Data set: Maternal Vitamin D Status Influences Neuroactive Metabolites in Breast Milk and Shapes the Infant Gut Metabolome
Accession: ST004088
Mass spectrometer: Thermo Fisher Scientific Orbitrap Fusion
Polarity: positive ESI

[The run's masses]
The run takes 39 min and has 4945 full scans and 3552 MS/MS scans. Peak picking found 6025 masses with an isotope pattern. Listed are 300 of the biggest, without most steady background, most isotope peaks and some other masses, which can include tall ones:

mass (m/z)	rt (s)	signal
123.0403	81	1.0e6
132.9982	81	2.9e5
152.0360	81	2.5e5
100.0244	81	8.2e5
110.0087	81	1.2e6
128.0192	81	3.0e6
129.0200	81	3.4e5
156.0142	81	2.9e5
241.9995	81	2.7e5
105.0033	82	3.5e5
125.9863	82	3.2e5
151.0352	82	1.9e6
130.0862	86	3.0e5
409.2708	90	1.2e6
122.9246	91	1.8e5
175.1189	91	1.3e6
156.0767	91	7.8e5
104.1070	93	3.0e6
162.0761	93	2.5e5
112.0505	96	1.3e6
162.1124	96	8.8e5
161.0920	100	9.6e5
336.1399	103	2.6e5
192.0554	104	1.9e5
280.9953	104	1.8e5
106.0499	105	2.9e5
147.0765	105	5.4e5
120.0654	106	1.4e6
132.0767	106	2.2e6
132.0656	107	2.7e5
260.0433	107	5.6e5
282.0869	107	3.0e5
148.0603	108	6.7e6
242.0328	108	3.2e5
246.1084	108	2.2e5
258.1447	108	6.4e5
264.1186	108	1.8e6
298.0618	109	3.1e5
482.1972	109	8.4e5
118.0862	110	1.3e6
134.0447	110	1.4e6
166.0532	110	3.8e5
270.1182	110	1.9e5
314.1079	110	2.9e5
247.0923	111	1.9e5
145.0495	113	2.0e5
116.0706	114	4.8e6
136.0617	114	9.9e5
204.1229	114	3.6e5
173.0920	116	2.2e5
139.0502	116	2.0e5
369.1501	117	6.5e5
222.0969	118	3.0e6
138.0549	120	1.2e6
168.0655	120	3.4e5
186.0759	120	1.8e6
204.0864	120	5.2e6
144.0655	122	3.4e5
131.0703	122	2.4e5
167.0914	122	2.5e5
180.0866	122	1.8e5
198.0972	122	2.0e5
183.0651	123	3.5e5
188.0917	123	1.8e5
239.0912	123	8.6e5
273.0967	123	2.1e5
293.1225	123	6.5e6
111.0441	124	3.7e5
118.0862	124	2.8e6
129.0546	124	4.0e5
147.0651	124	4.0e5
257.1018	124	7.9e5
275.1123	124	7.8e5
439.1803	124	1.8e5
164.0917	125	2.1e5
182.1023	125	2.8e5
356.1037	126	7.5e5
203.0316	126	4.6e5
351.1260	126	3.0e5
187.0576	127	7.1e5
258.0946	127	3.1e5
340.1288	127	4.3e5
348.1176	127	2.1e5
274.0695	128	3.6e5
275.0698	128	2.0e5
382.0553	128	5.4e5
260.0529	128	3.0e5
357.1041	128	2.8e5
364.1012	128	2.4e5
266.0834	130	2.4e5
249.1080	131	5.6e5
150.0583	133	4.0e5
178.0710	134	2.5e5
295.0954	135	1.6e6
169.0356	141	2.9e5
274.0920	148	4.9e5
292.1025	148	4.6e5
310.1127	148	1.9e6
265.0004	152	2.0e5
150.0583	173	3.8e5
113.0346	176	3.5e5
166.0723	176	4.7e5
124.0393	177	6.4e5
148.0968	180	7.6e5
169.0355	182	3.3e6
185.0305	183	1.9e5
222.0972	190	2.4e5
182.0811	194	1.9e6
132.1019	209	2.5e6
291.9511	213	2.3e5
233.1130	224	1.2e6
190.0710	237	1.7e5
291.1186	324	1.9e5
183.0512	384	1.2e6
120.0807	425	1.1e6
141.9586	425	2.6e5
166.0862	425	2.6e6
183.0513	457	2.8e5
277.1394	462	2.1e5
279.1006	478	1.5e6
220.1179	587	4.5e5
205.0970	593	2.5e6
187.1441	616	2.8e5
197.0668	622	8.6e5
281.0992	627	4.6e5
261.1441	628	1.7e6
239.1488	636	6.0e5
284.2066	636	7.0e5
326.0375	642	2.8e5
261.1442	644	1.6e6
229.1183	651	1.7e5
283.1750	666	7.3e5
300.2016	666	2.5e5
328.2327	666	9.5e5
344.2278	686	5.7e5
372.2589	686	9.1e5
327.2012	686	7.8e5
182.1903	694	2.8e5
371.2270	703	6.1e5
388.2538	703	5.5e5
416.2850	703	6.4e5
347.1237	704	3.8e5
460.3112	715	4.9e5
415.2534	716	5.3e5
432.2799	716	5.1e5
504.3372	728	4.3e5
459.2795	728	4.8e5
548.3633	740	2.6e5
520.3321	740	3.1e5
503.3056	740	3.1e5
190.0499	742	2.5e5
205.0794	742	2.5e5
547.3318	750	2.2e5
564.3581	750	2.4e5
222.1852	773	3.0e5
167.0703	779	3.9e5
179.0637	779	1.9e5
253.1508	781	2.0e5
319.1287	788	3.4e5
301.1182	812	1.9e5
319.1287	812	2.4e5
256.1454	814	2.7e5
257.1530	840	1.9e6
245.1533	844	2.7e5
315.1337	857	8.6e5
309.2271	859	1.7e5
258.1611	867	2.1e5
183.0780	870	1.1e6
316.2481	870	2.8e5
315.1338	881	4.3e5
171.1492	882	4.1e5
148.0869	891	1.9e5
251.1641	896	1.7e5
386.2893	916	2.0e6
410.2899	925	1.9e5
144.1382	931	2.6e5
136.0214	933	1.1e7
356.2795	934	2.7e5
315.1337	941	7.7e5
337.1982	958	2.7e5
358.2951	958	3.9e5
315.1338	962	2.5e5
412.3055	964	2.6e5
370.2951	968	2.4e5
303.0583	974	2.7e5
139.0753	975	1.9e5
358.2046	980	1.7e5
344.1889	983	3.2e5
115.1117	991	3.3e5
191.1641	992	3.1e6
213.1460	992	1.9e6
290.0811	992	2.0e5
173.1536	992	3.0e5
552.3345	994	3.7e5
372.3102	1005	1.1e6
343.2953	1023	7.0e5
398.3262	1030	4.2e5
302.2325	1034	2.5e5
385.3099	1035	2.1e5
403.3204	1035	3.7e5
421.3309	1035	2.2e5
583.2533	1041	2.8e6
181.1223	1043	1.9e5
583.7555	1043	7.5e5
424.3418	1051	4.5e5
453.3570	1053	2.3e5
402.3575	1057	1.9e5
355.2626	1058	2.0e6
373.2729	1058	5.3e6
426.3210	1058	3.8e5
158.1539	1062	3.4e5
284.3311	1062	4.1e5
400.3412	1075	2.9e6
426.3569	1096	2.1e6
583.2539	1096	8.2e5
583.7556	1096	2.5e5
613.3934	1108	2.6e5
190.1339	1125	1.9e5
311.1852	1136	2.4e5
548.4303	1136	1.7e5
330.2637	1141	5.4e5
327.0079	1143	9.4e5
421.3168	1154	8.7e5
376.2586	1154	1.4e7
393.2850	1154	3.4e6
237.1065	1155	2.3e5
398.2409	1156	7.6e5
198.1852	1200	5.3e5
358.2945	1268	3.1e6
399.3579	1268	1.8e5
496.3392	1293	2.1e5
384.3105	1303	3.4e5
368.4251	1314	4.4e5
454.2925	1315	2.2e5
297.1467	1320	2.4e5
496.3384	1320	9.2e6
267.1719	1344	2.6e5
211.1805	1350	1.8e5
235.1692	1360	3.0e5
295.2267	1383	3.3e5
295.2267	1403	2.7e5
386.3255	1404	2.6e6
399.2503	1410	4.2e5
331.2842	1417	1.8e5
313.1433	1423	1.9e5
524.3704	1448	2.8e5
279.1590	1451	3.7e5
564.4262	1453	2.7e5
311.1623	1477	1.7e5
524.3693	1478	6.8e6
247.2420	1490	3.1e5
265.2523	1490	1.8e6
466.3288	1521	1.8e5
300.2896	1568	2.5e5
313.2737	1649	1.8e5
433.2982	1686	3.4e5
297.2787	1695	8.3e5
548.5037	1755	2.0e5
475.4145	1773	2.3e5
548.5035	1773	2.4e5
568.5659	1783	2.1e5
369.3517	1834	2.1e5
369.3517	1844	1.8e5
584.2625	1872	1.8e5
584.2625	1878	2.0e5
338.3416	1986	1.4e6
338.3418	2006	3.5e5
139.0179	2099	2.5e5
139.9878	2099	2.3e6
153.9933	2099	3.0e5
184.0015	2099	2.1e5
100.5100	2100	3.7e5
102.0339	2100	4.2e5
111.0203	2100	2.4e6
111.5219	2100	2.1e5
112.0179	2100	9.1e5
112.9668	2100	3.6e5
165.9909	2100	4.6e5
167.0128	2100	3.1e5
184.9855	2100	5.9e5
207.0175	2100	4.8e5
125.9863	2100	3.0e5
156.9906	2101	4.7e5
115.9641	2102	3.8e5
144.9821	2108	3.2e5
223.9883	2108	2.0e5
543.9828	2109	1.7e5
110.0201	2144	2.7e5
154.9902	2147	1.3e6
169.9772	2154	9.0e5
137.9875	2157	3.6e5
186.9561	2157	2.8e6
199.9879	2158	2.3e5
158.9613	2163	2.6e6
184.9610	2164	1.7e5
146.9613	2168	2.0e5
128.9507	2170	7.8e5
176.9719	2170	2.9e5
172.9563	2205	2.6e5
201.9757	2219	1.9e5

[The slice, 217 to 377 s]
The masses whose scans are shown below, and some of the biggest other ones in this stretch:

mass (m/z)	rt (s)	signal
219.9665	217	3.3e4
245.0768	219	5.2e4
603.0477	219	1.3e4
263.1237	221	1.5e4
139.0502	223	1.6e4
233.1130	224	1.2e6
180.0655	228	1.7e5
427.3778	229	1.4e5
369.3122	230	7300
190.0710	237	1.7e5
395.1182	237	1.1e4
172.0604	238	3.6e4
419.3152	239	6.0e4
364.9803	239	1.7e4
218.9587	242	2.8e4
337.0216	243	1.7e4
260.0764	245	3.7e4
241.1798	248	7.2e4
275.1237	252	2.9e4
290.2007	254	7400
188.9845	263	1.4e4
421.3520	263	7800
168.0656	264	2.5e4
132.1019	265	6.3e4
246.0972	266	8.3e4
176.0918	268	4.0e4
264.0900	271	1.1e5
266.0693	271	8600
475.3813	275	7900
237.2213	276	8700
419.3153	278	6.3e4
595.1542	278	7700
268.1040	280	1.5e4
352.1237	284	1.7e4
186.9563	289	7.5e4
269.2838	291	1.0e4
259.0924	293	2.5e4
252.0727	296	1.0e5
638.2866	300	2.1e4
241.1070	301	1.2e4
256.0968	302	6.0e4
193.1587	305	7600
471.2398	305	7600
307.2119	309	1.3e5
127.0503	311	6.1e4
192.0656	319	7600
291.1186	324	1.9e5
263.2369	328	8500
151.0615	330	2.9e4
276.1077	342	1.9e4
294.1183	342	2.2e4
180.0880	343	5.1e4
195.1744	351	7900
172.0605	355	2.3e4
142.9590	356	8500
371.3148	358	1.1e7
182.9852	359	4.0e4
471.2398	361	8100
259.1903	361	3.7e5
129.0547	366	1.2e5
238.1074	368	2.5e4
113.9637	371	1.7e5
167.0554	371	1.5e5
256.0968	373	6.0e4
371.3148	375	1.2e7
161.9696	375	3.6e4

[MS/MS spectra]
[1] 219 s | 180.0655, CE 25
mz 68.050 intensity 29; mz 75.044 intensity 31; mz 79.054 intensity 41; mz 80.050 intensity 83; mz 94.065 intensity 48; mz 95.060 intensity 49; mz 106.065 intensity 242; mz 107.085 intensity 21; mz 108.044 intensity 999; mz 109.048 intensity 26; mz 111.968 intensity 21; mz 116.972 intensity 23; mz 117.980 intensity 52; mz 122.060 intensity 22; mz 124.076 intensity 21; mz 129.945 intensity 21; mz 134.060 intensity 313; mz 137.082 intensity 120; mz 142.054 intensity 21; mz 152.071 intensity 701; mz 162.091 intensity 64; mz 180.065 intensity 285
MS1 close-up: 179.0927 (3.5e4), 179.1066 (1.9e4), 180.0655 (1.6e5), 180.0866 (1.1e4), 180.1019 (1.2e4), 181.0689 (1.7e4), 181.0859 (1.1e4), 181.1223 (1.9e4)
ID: The ion is C9H10NO3+.
Ranked candidates: 13% 2-[2-formyl-5-(hydroxymethyl)pyrrol-1-yl]propanoic acid, CC(C(=O)O)n1c(C=O)ccc1CO as [M+H-H2O]+ (in silico) | 11% CC1C(=O)OCc2ccc(C=O)n21 as [M+H]+ | 76% not listed
Peaks: 79.054 C6H7+ (C3H3NO3 lost) | 80.050 C5H6N+ (C4H4O3 lost) | 94.065 C6H8N+ (C3H2O3 lost) | 106.065 C7H8N+ (C2H2O3 lost) | 108.044 C6H6NO+ (C3H4O2 lost) | 134.060 C8H8NO+ (CH2O2 lost) | 152.071 C8H10NO2+ (CO lost) | 180.065 precursor

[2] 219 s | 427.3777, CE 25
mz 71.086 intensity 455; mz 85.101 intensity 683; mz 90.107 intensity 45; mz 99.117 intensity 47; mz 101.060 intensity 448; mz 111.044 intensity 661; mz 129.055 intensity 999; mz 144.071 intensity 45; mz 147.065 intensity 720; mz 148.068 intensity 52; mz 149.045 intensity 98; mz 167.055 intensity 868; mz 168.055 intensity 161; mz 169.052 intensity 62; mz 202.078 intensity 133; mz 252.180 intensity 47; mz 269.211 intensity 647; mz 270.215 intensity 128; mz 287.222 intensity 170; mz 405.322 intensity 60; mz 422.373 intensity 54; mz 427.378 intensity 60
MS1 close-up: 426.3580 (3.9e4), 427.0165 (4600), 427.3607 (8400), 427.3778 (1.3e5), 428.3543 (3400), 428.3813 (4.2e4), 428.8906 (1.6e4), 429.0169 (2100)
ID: Likely formula C26H50O4 ([M+H]+, ion C26H51O4+). Likely class: Fatty Acyls.
Ranked candidates for C26H50O4 [M+H]+: 21% bis(8-methylnonyl) hexanedioate, CC(C)CCCCCCCOC(=O)CCCCC(=O)OCCCCCCCC(C)C | 5% didecyl hexanedioate, CCCCCCCCCCOC(=O)CCCCC(=O)OCCCCCCCCCC | 4% CC(C)CCCC(C)CCOC(=O)CCCCC(=O)OCCC(C)CCCC(C)C (in silico) | 4% bis(5-methyl-2-propan-2-ylhexyl) hexanedioate, CC(C)CCC(COC(=O)CCCCC(=O)OCC(CCC(C)C)C(C)C)C(C)C | 4% bis(2-ethyloctyl) hexanedioate, CCCCCCC(CC)COC(=O)CCCCC(=O)OCC(CC)CCCCCC | 62% not listed
Peaks: 71.086 C5H11+ | 85.101 C6H13+ | 99.117 C7H15+ | 101.060 C5H9O2+ | 111.044 C6H7O2+ | 129.055 C6H9O3+ | 147.065 C6H11O4+ | 269.211 C16H29O3+ (C10H22O lost) | 287.222 C16H31O4+ (C10H20 lost) | 427.378 precursor

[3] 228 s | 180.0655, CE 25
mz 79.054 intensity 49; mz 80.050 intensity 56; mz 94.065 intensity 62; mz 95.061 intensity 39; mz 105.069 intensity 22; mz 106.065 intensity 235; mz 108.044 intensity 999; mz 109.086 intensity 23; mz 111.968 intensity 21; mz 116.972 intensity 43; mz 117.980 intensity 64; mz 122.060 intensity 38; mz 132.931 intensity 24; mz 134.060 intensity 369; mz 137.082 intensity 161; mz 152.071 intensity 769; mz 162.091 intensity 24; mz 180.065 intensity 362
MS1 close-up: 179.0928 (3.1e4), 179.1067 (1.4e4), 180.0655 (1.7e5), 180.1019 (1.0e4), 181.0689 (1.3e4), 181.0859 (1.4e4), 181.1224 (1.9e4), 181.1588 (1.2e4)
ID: The ion is C9H10NO3+.
Ranked candidates: 13% 2-[2-formyl-5-(hydroxymethyl)pyrrol-1-yl]propanoic acid, CC(C(=O)O)n1c(C=O)ccc1CO as [M+H-H2O]+ (in silico) | 11% CC1C(=O)OCc2ccc(C=O)n21 as [M+H]+ | 76% not listed
Peaks: 79.054 C6H7+ (C3H3NO3 lost) | 80.050 C5H6N+ (C4H4O3 lost) | 94.065 C6H8N+ (C3H2O3 lost) | 106.065 C7H8N+ (C2H2O3 lost) | 108.044 C6H6NO+ (C3H4O2 lost) | 134.060 C8H8NO+ (CH2O2 lost) | 152.071 C8H10NO2+ (CO lost) | 180.065 precursor

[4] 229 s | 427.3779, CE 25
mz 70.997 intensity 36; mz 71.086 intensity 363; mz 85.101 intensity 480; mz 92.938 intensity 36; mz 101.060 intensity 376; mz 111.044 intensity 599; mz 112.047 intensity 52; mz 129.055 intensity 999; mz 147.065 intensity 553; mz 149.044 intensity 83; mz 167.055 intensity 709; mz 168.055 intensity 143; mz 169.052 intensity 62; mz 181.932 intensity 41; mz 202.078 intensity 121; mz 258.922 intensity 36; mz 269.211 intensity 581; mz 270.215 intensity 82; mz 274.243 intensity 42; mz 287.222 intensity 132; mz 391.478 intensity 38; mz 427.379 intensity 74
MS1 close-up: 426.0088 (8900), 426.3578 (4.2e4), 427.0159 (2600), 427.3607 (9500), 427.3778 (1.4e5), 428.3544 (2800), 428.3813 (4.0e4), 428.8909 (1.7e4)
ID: Likely formula C26H50O4 ([M+H]+, ion C26H51O4+).
Ranked candidates for C26H50O4 [M+H]+: 21% bis(8-methylnonyl) hexanedioate, CC(C)CCCCCCCOC(=O)CCCCC(=O)OCCCCCCCC(C)C | 5% didecyl hexanedioate, CCCCCCCCCCOC(=O)CCCCC(=O)OCCCCCCCCCC | 4% CC(C)CCCC(C)CCOC(=O)CCCCC(=O)OCCC(C)CCCC(C)C (in silico) | 4% bis(5-methyl-2-propan-2-ylhexyl) hexanedioate, CC(C)CCC(COC(=O)CCCCC(=O)OCC(CCC(C)C)C(C)C)C(C)C | 4% bis(2-ethyloctyl) hexanedioate, CCCCCCC(CC)COC(=O)CCCCC(=O)OCC(CC)CCCCCC | 62% not listed
Peaks: 71.086 C5H11+ | 85.101 C6H13+ | 101.060 C5H9O2+ | 111.044 C6H7O2+ | 129.055 C6H9O3+ | 147.065 C6H11O4+ | 269.211 C16H29O3+ (C10H22O lost) | 287.222 C16H31O4+ (C10H20 lost) | 427.379 precursor

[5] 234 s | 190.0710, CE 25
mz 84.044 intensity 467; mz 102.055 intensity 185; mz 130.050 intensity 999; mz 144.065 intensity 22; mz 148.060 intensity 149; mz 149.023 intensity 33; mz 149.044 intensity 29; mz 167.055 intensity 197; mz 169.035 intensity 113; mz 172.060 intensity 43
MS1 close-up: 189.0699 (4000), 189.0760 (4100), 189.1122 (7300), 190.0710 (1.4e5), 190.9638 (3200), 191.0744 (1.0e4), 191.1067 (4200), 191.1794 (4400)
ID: Neutral formula C7H11NO5 ([M+H]+); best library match N-acetyl-dl-glutamic acid, SMILES CC(=O)NC(CCC(=O)O)C(=O)O.
Peaks: 84.044 C4H6NO+ (C3H6O4 lost) | 102.055 C4H8NO2+ (C3H4O3 lost) | 130.050 C5H8NO3+ (piece *CC(NC(C)=O)C(=O)O) | 144.065 C6H10NO3+ (CH2O2 lost) | 148.060 C5H10NO4+ (C2H2O lost) | 172.060 C7H10NO4+ (H2O lost)

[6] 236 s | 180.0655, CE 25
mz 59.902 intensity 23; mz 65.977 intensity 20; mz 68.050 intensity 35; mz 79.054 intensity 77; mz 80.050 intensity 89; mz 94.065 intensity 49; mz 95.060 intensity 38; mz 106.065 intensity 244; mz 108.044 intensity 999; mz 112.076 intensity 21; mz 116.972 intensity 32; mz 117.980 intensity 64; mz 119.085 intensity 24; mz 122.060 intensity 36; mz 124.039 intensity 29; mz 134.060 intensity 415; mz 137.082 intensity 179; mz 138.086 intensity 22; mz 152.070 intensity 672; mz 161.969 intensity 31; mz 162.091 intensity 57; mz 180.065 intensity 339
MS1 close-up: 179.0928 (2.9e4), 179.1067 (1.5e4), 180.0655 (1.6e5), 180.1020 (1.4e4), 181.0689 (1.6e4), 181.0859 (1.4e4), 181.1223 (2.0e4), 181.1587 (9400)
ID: The ion is C9H10NO3+.
Ranked candidates: 13% 2-[2-formyl-5-(hydroxymethyl)pyrrol-1-yl]propanoic acid, CC(C(=O)O)n1c(C=O)ccc1CO as [M+H-H2O]+ (in silico) | 11% CC1C(=O)OCc2ccc(C=O)n21 as [M+H]+ | 76% not listed
Peaks: 79.054 C6H7+ (C3H3NO3 lost) | 80.050 C5H6N+ (C4H4O3 lost) | 94.065 C6H8N+ (C3H2O3 lost) | 106.065 C7H8N+ (C2H2O3 lost) | 108.044 C6H6NO+ (C3H4O2 lost) | 134.060 C8H8NO+ (CH2O2 lost) | 152.070 C8H10NO2+ (CO lost) | 180.065 precursor

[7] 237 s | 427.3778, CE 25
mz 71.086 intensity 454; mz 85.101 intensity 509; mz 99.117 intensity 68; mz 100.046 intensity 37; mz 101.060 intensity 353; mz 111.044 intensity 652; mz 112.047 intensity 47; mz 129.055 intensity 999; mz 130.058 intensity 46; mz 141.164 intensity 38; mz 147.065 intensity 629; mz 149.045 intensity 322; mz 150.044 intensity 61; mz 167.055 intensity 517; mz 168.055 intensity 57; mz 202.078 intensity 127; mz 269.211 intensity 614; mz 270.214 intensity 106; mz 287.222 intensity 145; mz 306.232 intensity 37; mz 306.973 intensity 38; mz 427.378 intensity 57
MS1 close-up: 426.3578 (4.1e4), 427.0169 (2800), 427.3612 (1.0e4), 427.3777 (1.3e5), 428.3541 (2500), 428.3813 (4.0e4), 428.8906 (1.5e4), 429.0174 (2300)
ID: Likely formula C26H50O4 ([M+H]+, ion C26H51O4+). Likely class: Fatty Acyls.
Ranked candidates for C26H50O4 [M+H]+: 21% bis(8-methylnonyl) hexanedioate, CC(C)CCCCCCCOC(=O)CCCCC(=O)OCCCCCCCC(C)C | 5% didecyl hexanedioate, CCCCCCCCCCOC(=O)CCCCC(=O)OCCCCCCCCCC | 4% CC(C)CCCC(C)CCOC(=O)CCCCC(=O)OCCC(C)CCCC(C)C (in silico) | 4% bis(5-methyl-2-propan-2-ylhexyl) hexanedioate, CC(C)CCC(COC(=O)CCCCC(=O)OCC(CCC(C)C)C(C)C)C(C)C | 4% bis(2-ethyloctyl) hexanedioate, CCCCCCC(CC)COC(=O)CCCCC(=O)OCC(CC)CCCCCC | 62% not listed
Peaks: 71.086 C5H11+ | 85.101 C6H13+ | 99.117 C7H15+ | 101.060 C5H9O2+ | 111.044 C6H7O2+ | 129.055 C6H9O3+ | 147.065 C6H11O4+ | 269.211 C16H29O3+ (C10H22O lost) | 287.222 C16H31O4+ (C10H20 lost) | 427.378 precursor

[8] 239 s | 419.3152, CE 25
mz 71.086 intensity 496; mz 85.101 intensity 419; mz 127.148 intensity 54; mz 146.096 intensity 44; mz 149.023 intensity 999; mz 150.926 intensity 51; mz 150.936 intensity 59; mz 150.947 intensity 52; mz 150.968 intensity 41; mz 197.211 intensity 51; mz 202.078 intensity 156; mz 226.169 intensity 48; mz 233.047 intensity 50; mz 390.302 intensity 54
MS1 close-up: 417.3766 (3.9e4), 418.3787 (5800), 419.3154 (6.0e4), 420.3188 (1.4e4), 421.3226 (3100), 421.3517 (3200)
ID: Likely Diisononyl phthalate, CC(C)CCCCCCOC(=O)c1ccccc1C(=O)OCCCCCCC(C)C or a close isomer (C26H42O4, [M+H]+).
Ranked candidates for C26H42O4 [M+H]+: 20% Diisononyl phthalate, CC(C)CCCCCCOC(=O)c1ccccc1C(=O)OCCCCCCC(C)C | 9% Bis(3,5,5-trimethylhexyl) phthalate, CC(CCOC(=O)c1ccccc1C(=O)OCCC(C)CC(C)(C)C)CC(C)(C)C | 5% bis(2,4-dimethylheptyl) benzene-1,2-dicarboxylate, CCCC(C)CC(C)COC(=O)c1ccccc1C(=O)OCC(C)CC(C)CCC | 4% Dinonyl phthalate, CCCCCCCCCOC(=O)c1ccccc1C(=O)OCCCCCCCCC | 62% not listed
Peaks: 71.086 C5H11+ | 85.101 C6H13+ | 127.148 C9H19+ | 149.023 C8H5O3+

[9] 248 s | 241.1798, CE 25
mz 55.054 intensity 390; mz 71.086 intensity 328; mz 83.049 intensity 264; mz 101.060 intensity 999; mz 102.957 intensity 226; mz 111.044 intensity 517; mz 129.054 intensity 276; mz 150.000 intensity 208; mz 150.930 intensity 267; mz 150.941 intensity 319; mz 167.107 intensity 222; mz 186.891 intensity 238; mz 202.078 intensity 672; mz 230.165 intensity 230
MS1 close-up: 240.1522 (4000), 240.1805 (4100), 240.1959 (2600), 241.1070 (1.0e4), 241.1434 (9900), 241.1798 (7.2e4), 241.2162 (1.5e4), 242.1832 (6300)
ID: The ion is C14H25O3+.
Peaks: 55.054 C4H7+ (C10H18O3 lost) | 71.086 C5H11+ (C9H14O3 lost) | 83.049 C5H7O+ (C9H18O2 lost) | 101.060 C5H9O2+ (C9H16O lost) | 111.044 C6H7O2+ (C8H18O lost) | 129.054 C6H9O3+ (C8H16 lost) | 167.107 C10H15O2+ (C4H10O lost)

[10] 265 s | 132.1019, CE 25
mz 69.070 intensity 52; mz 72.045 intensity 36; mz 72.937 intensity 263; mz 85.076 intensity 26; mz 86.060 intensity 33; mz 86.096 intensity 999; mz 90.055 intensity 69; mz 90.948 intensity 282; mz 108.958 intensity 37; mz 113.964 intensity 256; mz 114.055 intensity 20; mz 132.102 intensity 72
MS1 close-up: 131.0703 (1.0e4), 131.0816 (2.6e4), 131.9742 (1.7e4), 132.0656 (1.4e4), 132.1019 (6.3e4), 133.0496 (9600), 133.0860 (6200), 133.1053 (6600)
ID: Best ion formula, uncertain: C6H14NO2+. The call may need more than this one scan.
Ranked candidates for C6H13NO2 [M+H]+: 18% Leucine, CC(C)CC(N)C(=O)O | 8% Isoleucine, CCC(C)C(N)C(=O)O | 74% not listed
Peaks: 69.070 C5H9+ (CH5NO2 lost) | 86.096 C5H12N+ (CH2O2 lost) | 90.055 C3H8NO2+ (C3H6 lost) | 132.102 precursor

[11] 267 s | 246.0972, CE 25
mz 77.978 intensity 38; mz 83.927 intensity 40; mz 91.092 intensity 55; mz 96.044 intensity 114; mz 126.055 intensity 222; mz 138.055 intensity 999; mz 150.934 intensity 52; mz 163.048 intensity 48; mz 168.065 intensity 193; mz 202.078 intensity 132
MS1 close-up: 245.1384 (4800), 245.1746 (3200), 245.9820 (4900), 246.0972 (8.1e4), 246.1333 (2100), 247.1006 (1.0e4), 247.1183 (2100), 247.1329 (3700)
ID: The ion is C10H16NO6+.
Ranked candidates for C10H17NO7 [M+H-H2O]+: 12% CC(=O)NC1C(O)OC(CO)C(OC(C)=O)C1O | 11% CC(=O)NC1C(O)OC(COC(C)=O)C(O)C1O | 4% CC(=O)N(C(C)=O)C1C(O)OC(CO)C(O)C1O | 73% not listed
Peaks: 96.044 C5H6NO+ (C5H10O5 lost) | 126.055 C6H8NO2+ (C4H8O4 lost) | 138.055 C7H8NO2+ (C3H8O4 lost) | 168.065 C8H10NO3+ (C2H6O3 lost)

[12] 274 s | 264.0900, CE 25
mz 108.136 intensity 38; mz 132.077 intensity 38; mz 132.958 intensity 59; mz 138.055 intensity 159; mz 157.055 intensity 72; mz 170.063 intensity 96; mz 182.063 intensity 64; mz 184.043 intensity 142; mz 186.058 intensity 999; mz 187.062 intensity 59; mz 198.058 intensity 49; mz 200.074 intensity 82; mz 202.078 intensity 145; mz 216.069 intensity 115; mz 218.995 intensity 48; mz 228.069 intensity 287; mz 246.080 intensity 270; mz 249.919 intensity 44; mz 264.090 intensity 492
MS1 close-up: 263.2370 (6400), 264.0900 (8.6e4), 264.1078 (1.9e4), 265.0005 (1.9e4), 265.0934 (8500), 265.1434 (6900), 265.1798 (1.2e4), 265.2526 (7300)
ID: Likely formula C10H17NO5S ([M+H]+, ion C10H18NO5S+). Likely class: Azoles.
Peaks: 132.958 C3HO4S+ (C7H17NO lost) | 138.055 C7H8NO2+ | 170.063 C8H12NOS+ (C2H6O4 lost) | 182.063 C9H12NOS+ | 184.043 C8H10NO2S+ | 186.058 C8H12NO2S+ (C2H6O3 lost) | 198.058 C9H12NO2S+ | 200.074 C9H14NO2S+ (CH2O2 + H2O lost) | 216.069 C9H14NO3S+ (CH4O2 lost) | 228.069 C10H14NO3S+ (2 H2O lost) | 246.080 C10H16NO4S+ (H2O lost) | 264.090 precursor

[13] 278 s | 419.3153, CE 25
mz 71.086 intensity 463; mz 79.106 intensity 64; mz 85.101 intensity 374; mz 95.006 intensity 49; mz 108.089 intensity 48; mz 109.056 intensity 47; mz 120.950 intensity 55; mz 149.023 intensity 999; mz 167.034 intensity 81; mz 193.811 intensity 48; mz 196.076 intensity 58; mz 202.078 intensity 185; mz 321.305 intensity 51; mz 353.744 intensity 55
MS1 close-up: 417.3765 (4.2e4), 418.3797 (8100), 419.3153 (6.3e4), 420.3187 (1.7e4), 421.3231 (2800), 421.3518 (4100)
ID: Likely Diisononyl phthalate, CC(C)CCCCCCOC(=O)c1ccccc1C(=O)OCCCCCCC(C)C or a close isomer (C26H42O4, [M+H]+). Likely class: Benzene and substituted derivatives.
Ranked candidates for C26H42O4 [M+H]+: 20% Diisononyl phthalate, CC(C)CCCCCCOC(=O)c1ccccc1C(=O)OCCCCCCC(C)C | 9% Bis(3,5,5-trimethylhexyl) phthalate, CC(CCOC(=O)c1ccccc1C(=O)OCCC(C)CC(C)(C)C)CC(C)(C)C | 5% bis(2,4-dimethylheptyl) benzene-1,2-dicarboxylate, CCCC(C)CC(C)COC(=O)c1ccccc1C(=O)OCC(C)CC(C)CCC | 4% Dinonyl phthalate, CCCCCCCCCOC(=O)c1ccccc1C(=O)OCCCCCCCCC | 62% not listed
Peaks: 71.086 C5H11+ | 85.101 C6H13+ | 149.023 C8H5O3+ | 167.034 C8H7O4+

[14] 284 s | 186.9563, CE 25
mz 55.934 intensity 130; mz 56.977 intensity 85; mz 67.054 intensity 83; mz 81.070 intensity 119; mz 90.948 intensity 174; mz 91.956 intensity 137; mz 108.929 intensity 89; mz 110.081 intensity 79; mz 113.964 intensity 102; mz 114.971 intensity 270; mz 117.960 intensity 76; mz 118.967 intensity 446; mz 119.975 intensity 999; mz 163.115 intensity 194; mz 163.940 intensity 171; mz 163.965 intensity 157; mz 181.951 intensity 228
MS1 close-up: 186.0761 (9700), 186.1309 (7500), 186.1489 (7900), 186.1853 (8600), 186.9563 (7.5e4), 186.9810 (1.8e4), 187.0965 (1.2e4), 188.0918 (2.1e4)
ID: Likely inorganic or metal-containing ion.

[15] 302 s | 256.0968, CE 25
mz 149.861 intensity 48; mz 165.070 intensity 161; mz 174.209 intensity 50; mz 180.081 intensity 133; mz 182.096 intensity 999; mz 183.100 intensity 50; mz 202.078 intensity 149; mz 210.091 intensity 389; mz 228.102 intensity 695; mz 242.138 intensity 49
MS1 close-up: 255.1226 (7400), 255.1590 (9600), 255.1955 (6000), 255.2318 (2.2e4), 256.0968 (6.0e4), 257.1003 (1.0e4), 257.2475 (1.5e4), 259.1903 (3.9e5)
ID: Likely formula C15H13NO3 ([M+H]+, ion C15H14NO3+).
Ranked candidates for C15H13NO3 [M+H]+: 19% O=Cc1ccc2n1C(Cc1ccccc1)C(=O)OC2 | 81% not listed
Peaks: 165.070 C13H9+ (C2H5NO3 lost) | 180.081 C13H10N+ (C2H4O3 lost) | 182.096 C13H12N+ (C2H2O3 lost) | 210.091 C14H12NO+ (CH2O2 lost) | 228.102 C14H14NO2+ (CO lost)

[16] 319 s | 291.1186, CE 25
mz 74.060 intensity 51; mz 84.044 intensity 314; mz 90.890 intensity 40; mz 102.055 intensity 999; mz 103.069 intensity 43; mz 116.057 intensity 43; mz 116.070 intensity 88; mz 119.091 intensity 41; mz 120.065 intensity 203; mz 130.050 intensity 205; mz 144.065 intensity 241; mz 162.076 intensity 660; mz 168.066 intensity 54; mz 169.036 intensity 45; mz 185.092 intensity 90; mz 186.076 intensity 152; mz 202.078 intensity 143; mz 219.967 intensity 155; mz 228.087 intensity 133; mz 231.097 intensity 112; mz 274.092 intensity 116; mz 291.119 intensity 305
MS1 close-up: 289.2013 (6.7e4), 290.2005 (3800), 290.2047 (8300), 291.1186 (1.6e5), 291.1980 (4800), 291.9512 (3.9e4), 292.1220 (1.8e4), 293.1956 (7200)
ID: Likely formula C11H18N2O7 ([M+H]+, ion C11H19N2O7+).
Ranked candidates for C11H18N2O7 [M+H]+: 12% CC(=O)OCCC(NC(=O)CCC(N)C(=O)O)C(=O)O (in silico) | 88% not listed
Peaks: 74.060 C3H8NO+ | 84.044 C4H6NO+ | 102.055 C4H8NO2+ (C7H11NO5 lost) | 116.070 C5H10NO2+ (C6H9NO5 lost) | 120.065 C4H10NO3+ (C7H9NO4 lost) | 130.050 C5H8NO3+ (C6H11NO4 lost) | 144.065 C6H10NO3+ (C5H9NO4 lost) | 162.076 C6H12NO4+ (C5H7NO3 lost) | 168.066 C8H10NO3+ (C3H9NO4 lost) | 185.092 C8H13N2O3+ (C3H6O4 lost) | 186.076 C8H12NO4+ (C3H7NO3 lost) | 228.087 C10H14NO5+ (CH5NO2 lost) | 231.097 C9H15N2O5+ (C2H4O2 lost) | 274.092 C11H16NO7+ (NH3 lost) | 291.119 precursor

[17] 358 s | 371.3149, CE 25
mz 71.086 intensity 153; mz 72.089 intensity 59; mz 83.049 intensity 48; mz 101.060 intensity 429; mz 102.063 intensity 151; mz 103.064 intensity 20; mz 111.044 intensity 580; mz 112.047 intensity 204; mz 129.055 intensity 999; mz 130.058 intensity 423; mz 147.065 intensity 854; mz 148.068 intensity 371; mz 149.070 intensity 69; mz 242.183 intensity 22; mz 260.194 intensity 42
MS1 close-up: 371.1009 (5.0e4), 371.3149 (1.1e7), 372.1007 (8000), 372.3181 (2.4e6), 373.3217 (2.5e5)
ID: Tentatively Di(2-ethylhexyl) adipate, CCCCC(CC)COC(=O)CCCCC(=O)OCC(CC)CCCC (C22H42O4, [M+H]+).
Ranked candidates for C22H42O4 [M+H]+: 69% Di(2-ethylhexyl) adipate, CCCCC(CC)COC(=O)CCCCC(=O)OCC(CC)CCCC | 31% not listed
Peaks: 71.086 C5H11+ | 83.049 C5H7O+ | 101.060 C5H9O2+ | 111.044 C6H7O2+ | 129.055 C6H9O3+ | 147.065 C6H11O4+

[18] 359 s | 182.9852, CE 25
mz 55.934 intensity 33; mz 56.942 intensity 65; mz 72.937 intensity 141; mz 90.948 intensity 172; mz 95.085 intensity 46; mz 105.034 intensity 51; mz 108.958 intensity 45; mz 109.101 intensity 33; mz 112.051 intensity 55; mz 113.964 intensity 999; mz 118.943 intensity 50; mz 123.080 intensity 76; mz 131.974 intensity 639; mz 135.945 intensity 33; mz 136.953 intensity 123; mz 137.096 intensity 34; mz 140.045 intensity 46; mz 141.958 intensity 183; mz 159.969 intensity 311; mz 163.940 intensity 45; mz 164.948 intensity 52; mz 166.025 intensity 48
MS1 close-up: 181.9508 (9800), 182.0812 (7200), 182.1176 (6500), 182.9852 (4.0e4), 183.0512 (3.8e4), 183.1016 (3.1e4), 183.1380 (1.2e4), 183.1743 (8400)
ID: Likely inorganic or metal-containing ion. The spectrum may be mixed.

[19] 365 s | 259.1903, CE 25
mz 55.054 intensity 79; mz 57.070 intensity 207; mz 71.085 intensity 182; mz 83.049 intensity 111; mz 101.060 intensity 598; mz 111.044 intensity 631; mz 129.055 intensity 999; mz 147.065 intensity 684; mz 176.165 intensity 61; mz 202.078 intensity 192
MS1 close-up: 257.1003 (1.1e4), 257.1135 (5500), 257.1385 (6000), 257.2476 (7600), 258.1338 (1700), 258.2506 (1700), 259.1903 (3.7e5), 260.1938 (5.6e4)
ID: Likely Mono(2-ethylhexyl) adipate, CCCCC(CC)COC(=O)CCCCC(=O)O or a close isomer (C14H26O4, [M+H]+). Likely class: Fatty Acyls.
Ranked candidates for C14H26O4 [M+H]+: 20% Mono(2-ethylhexyl) adipate, CCCCC(CC)COC(=O)CCCCC(=O)O | 4% Diisobutyl adipate, CC(C)COC(=O)CCCCC(=O)OCC(C)C | 76% not listed
Peaks: 55.054 C4H7+ | 57.070 C4H9+ | 71.085 C5H11+ (C9H16O4 lost) | 83.049 C5H7O+ (C9H20O3 lost) | 101.060 C5H9O2+ (C9H18O2 lost) | 111.044 C6H7O2+ | 129.055 C6H9O3+ (C8H18O lost) | 147.065 C6H11O4+ (C8H16 lost)

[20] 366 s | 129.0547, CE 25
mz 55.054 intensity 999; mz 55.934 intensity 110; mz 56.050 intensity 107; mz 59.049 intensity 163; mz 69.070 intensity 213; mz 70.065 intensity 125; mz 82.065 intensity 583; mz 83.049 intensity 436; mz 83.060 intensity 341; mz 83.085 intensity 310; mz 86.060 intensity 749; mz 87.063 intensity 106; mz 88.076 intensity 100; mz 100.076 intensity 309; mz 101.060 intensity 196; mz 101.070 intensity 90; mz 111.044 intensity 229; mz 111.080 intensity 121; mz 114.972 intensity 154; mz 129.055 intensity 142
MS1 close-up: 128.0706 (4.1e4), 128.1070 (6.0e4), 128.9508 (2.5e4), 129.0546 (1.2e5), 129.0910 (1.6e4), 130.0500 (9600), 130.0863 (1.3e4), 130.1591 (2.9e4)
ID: Neutral losses: H2O to 111.044, CO to 101.060, CH2O2 to 83.049, C2H2O3 to 55.054. By mass alone: 111.044 C6H7O2+, 101.060 C5H9O2+, 83.060 C4H7N2+, 83.049 C5H7O+, 69.070 C5H9+, 59.049 C3H7O+, 56.050 C3H6N+, 55.054 C4H7+. No formula scored well. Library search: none.

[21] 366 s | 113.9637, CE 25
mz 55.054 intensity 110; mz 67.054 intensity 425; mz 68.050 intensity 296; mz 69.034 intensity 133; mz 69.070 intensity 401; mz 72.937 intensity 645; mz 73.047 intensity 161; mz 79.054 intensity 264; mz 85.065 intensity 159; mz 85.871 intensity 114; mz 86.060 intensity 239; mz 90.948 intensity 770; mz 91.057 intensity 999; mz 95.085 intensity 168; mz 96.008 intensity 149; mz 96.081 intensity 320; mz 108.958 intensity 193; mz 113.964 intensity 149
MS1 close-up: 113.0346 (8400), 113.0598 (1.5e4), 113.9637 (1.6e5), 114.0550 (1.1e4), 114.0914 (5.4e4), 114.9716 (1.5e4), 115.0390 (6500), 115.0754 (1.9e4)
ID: No formula scored well. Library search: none.

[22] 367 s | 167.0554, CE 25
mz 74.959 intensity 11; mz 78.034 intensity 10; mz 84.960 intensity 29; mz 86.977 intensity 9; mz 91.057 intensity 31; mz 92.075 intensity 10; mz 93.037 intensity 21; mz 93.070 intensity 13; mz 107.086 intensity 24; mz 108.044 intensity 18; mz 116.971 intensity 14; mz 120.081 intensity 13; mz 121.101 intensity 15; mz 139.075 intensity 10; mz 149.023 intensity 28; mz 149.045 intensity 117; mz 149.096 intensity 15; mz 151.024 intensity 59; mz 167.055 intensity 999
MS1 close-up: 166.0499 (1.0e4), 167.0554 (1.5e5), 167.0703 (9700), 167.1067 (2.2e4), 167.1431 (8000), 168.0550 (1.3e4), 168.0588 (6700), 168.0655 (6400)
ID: Likely siloxane background ion.

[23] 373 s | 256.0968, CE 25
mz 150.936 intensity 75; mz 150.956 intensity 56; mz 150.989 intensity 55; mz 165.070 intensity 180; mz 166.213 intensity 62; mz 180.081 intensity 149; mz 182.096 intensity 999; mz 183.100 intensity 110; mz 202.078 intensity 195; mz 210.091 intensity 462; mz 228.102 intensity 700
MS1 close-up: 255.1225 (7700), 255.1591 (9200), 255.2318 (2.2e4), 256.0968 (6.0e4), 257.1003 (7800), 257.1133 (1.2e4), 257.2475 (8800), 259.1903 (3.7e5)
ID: Likely formula C15H13NO3 ([M+H]+, ion C15H14NO3+).
Ranked candidates for C15H13NO3 [M+H]+: 19% O=Cc1ccc2n1C(Cc1ccccc1)C(=O)OC2 | 81% not listed
Peaks: 165.070 C13H9+ (C2H5NO3 lost) | 180.081 C13H10N+ (C2H4O3 lost) | 182.096 C13H12N+ (C2H2O3 lost) | 210.091 C14H12NO+ (CH2O2 lost) | 228.102 C14H14NO2+ (CO lost)

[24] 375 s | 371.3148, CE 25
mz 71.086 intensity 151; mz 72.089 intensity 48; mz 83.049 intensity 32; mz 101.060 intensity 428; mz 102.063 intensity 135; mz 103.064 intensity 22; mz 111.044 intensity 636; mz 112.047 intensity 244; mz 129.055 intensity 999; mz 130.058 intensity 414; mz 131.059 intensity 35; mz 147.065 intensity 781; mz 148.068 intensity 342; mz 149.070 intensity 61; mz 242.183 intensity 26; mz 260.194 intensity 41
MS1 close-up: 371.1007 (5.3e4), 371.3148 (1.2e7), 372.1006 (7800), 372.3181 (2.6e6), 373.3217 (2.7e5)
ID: Tentatively Di(2-ethylhexyl) adipate, CCCCC(CC)COC(=O)CCCCC(=O)OCC(CC)CCCC (C22H42O4, [M+H]+). Likely class: Fatty Acyls.
Ranked candidates for C22H42O4 [M+H]+: 69% Di(2-ethylhexyl) adipate, CCCCC(CC)COC(=O)CCCCC(=O)OCC(CC)CCCC | 31% not listed
Peaks: 71.086 C5H11+ | 101.060 C5H9O2+ | 111.044 C6H7O2+ | 129.055 C6H9O3+ | 147.065 C6H11O4+

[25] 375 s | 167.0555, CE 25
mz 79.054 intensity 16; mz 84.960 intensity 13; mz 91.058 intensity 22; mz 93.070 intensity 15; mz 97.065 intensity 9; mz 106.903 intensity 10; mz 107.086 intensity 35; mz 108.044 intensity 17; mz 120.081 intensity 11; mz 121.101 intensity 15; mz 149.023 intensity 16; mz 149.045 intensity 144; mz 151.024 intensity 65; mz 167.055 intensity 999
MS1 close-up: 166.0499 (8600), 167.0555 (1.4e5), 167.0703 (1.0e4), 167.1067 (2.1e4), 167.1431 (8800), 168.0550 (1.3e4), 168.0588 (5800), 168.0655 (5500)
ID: Likely siloxane background ion.

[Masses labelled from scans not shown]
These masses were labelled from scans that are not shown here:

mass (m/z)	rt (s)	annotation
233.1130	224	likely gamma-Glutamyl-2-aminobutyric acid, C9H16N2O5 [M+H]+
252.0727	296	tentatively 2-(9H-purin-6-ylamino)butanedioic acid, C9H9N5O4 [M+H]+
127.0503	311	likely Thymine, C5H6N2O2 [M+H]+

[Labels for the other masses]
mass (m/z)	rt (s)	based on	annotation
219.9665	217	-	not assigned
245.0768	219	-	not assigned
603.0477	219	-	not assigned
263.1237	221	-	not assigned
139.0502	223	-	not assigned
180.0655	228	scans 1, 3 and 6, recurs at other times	C9H10NO3+ (perhaps background, or a peak's tail)
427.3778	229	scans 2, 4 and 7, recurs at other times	probably C26H50O4 [M+H]+ (perhaps background, or a peak's tail)
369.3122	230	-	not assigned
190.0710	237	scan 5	putatively N-acetyl-dl-glutamic acid, C7H11NO5 [M+H]+
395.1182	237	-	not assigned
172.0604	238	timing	probably [M+H-H2O]+ of the molecule that gives 190.0710 (putatively N-acetyl-dl-glutamic acid)
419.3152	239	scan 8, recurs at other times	likely Diisononyl phthalate or an isomer, C26H42O4 [M+H]+, usually a lab contaminant (perhaps background, or a peak's tail)
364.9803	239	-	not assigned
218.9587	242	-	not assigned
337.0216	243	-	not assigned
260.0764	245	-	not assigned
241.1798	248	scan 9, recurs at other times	C14H25O3+ (perhaps background, or a peak's tail)
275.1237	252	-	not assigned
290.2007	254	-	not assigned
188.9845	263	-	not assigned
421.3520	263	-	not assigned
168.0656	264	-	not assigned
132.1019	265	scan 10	tentatively C6H14NO2+
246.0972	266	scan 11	C10H16NO6+
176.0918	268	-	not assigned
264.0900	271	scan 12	probably C10H17NO5S [M+H]+
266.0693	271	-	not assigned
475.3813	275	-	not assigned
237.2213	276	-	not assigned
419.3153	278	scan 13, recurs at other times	likely Diisononyl phthalate or an isomer, C26H42O4 [M+H]+, usually a lab contaminant (perhaps background, or a peak's tail)
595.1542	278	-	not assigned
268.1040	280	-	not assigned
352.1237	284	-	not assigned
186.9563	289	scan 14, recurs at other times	probably an inorganic or metal-containing ion (perhaps background, or a peak's tail)
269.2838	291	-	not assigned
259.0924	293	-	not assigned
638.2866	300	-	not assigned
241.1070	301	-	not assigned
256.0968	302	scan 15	probably C15H13NO3 [M+H]+
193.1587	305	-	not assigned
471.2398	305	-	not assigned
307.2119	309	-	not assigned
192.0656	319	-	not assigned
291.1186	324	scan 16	probably C11H18N2O7 [M+H]+
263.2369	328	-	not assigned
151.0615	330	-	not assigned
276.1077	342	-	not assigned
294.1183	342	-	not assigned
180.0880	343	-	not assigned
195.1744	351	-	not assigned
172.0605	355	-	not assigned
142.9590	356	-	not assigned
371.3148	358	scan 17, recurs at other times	tentatively Di(2-ethylhexyl) adipate, C22H42O4 [M+H]+, usually a lab contaminant (perhaps background, or a peak's tail)
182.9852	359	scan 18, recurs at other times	probably an inorganic or metal-containing ion (perhaps background, or a peak's tail)
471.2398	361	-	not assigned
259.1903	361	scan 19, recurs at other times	likely Mono(2-ethylhexyl) adipate or an isomer, C14H26O4 [M+H]+, usually a lab contaminant (perhaps background, or a peak's tail)
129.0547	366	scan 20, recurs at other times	not assigned (perhaps background, or a peak's tail)
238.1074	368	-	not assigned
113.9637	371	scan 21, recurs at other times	not assigned (perhaps background, or a peak's tail)
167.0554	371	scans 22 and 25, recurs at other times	probably a siloxane background ion (perhaps background, or a peak's tail)
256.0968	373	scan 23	probably C15H13NO3 [M+H]+
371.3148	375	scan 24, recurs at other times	tentatively Di(2-ethylhexyl) adipate, C22H42O4 [M+H]+, usually a lab contaminant (perhaps background, or a peak's tail)
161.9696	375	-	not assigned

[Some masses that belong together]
- At 237 s, 2 masses probably come from one molecule, putatively N-acetyl-dl-glutamic acid (C7H11NO5): 190.0710 [M+H]+ and 172.0604 [M+H-H2O]+.